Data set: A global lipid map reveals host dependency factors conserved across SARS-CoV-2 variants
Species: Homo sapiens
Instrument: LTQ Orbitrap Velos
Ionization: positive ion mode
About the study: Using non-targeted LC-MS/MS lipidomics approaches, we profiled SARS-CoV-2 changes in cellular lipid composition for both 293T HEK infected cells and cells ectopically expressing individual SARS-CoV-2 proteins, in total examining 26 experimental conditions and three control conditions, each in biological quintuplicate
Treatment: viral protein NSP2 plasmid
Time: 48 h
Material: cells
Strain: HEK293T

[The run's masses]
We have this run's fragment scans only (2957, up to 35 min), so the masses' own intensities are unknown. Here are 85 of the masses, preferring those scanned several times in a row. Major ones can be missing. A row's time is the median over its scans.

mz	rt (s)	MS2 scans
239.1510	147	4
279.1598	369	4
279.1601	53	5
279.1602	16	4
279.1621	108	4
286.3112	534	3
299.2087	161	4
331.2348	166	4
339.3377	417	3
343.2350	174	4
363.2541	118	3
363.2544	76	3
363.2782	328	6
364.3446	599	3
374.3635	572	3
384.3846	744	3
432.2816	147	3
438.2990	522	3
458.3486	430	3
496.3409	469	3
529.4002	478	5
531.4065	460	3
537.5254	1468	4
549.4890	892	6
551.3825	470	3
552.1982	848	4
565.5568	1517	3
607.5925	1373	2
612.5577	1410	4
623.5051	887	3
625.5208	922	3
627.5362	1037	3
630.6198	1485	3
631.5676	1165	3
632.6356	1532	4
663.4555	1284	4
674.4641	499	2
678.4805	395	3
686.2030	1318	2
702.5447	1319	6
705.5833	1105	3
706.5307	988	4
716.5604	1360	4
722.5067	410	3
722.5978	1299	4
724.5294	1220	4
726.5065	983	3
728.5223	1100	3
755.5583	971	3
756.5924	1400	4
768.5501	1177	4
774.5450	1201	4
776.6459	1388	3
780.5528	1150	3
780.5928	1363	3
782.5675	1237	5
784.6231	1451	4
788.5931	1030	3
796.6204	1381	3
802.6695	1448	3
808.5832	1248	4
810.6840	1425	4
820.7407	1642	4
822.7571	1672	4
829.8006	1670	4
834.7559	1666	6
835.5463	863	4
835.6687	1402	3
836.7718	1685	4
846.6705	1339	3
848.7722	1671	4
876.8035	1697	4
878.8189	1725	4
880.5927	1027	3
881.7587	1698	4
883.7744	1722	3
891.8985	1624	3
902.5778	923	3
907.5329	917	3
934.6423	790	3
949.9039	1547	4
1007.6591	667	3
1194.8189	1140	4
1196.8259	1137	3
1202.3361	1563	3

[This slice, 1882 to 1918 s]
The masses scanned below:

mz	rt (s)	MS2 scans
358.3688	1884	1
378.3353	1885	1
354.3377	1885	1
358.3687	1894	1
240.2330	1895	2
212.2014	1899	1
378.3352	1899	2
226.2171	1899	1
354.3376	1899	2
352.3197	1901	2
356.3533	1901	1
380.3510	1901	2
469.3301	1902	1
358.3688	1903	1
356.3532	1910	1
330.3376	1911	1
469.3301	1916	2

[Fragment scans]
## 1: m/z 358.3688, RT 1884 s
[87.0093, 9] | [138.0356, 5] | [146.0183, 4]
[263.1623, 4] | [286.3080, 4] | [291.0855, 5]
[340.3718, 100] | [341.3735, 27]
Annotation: Tentative composition C22H48NO2+.

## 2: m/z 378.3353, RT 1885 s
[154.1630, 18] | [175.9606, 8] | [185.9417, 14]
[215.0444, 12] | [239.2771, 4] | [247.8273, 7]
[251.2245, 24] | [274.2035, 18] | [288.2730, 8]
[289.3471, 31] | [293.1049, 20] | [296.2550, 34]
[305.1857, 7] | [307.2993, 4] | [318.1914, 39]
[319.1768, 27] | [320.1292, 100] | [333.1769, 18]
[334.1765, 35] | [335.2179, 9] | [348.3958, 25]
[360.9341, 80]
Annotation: Ion formula C22H45NNaO2+; adduct and structure open. This ion alone may not settle the call. Much of the strong signal is not assigned to this ion.

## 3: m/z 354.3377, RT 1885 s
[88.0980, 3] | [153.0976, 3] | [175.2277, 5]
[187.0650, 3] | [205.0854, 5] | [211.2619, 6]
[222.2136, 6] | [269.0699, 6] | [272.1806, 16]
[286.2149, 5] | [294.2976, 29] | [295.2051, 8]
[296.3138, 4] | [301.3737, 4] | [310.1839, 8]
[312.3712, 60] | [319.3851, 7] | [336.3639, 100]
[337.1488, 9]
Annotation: Tentative composition C22H44NO2+. A better scan would help confirm this. Much of the strong signal is not assigned to this ion.

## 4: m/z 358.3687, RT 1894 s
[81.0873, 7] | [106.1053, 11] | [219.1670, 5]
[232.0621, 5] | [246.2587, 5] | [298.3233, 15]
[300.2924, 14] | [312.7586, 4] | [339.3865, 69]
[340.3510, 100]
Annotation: Tentative composition C22H48NO2+.

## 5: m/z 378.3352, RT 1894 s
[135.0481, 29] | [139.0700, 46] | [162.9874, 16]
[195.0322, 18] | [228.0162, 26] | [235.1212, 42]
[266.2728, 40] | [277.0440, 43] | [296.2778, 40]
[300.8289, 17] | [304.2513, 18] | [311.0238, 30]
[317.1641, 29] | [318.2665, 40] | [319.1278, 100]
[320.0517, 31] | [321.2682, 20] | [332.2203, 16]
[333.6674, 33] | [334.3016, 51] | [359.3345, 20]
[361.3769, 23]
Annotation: Ion formula C22H45NNaO2+; adduct and structure open. This ion alone may not settle the call. Much of the strong signal is not assigned to this ion.

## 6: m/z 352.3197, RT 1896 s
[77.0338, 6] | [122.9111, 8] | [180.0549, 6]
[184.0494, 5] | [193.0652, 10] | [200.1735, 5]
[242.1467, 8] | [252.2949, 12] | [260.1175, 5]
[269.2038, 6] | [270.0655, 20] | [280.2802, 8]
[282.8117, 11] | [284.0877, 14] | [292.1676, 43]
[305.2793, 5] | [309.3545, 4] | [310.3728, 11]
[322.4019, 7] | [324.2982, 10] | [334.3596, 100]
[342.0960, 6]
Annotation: Tentative composition C20H43NNaO2+. This ion alone may not settle the call. Much of the strong signal is not assigned to this ion.

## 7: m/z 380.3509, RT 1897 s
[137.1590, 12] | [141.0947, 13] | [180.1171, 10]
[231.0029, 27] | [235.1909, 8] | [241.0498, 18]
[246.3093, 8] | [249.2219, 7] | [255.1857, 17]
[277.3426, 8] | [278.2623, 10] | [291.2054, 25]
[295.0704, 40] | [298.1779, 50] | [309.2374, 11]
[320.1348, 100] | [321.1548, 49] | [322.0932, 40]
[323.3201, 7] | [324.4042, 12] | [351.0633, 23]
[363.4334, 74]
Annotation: Tentative composition C22H47NNaO2+. This ion alone may not settle the call. Much of the strong signal is not assigned to this ion.

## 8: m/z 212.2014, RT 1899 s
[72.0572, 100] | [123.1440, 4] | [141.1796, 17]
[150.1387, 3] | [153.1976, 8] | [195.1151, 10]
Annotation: Tentative composition C13H26NO+. (p = 0.76)

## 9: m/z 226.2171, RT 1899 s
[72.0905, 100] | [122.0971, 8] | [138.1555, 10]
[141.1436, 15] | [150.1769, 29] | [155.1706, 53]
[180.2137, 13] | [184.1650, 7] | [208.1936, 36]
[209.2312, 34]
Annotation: Tentative composition C14H28NO+. A better scan would help confirm this. Much of the strong signal is not assigned to this ion.

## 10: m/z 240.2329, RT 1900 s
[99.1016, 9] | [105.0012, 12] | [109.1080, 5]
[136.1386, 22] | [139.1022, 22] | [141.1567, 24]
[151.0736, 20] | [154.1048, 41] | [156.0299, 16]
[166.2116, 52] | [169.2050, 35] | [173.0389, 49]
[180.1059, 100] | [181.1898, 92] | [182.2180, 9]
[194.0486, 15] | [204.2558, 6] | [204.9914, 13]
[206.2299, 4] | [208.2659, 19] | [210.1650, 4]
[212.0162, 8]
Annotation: Tentative composition C15H30NO+. A better scan would help confirm this. Much of the strong signal is not assigned to this ion.

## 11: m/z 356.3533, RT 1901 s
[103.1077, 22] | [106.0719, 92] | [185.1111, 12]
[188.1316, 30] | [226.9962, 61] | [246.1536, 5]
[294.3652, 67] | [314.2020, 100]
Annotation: Tentative composition C22H46NO2+. Much of the strong signal is not assigned to this ion.

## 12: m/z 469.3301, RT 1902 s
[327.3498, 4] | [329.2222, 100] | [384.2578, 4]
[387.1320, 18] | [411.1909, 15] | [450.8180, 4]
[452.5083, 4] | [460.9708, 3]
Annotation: Tentative composition C28H46NaO4+. A better scan would help confirm this. Much of the strong signal is not assigned to this ion.

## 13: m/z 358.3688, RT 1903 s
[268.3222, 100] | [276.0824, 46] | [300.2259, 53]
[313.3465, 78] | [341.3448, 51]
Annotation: Ion formula C22H48NO2+; adduct and structure open.

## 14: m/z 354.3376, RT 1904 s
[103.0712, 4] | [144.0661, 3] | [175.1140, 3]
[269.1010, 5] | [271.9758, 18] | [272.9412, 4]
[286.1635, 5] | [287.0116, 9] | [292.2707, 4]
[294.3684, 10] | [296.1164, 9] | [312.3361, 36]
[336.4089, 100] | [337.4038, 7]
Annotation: Ion formula C22H44NO2+; adduct and structure open. A better scan would help confirm this. Much of the strong signal is not assigned to this ion.

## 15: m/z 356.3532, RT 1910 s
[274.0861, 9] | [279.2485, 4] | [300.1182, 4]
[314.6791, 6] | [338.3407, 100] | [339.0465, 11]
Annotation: Tentative composition C22H46NO2+.

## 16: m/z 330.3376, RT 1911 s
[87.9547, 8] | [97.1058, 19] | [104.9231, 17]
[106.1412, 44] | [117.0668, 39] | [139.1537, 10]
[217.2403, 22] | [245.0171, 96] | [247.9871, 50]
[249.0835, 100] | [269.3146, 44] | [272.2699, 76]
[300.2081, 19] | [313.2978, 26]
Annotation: Ion formula C20H44NO2+; adduct and structure open. A better scan would help confirm this. Much of the strong signal is not assigned to this ion.

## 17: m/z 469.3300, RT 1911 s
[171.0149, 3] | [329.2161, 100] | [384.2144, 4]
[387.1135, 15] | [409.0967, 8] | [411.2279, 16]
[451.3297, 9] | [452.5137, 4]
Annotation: Tentative composition C28H46NaO4+. A better scan would help confirm this. Much of the strong signal is not assigned to this ion.

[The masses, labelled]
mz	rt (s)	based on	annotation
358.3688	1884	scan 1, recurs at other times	tentatively C22H48NO2+ (perhaps background, or a peak's tail)
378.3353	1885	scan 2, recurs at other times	probably C22H45NNaO2+ (the spectrum may be mixed) (perhaps background, or a peak's tail)
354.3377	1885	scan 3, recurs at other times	tentatively C22H44NO2+ (the spectrum may be mixed) (perhaps background, or a peak's tail)
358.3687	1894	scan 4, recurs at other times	tentatively C22H48NO2+ (perhaps background, or a peak's tail)
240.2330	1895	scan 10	tentatively C15H30NO+ (the spectrum may be mixed)
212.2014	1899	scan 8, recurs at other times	tentatively C13H26NO+ (perhaps background, or a peak's tail)
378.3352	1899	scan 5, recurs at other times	probably C22H45NNaO2+ (the spectrum may be mixed) (perhaps background, or a peak's tail)
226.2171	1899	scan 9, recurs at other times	tentatively C14H28NO+ (the spectrum may be mixed) (perhaps background, or a peak's tail)
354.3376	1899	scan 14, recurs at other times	probably C22H44NO2+ (the spectrum may be mixed) (perhaps background, or a peak's tail)
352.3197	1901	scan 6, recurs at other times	tentatively C20H43NNaO2+ (the spectrum may be mixed) (perhaps background, or a peak's tail)
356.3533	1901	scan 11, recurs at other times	tentatively C22H46NO2+ (the spectrum may be mixed) (perhaps background, or a peak's tail)
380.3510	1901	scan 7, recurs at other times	tentatively C22H47NNaO2+ (the spectrum may be mixed) (perhaps background, or a peak's tail)
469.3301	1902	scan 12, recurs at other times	tentatively C28H46NaO4+ (the spectrum may be mixed) (perhaps background, or a peak's tail)
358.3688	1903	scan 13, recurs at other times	probably C22H48NO2+ (perhaps background, or a peak's tail)
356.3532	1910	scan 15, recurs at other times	tentatively C22H46NO2+ (perhaps background, or a peak's tail)
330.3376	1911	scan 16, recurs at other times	probably C20H44NO2+ (the spectrum may be mixed) (perhaps background, or a peak's tail)
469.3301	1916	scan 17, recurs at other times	tentatively C28H46NaO4+ (the spectrum may be mixed) (perhaps background, or a peak's tail)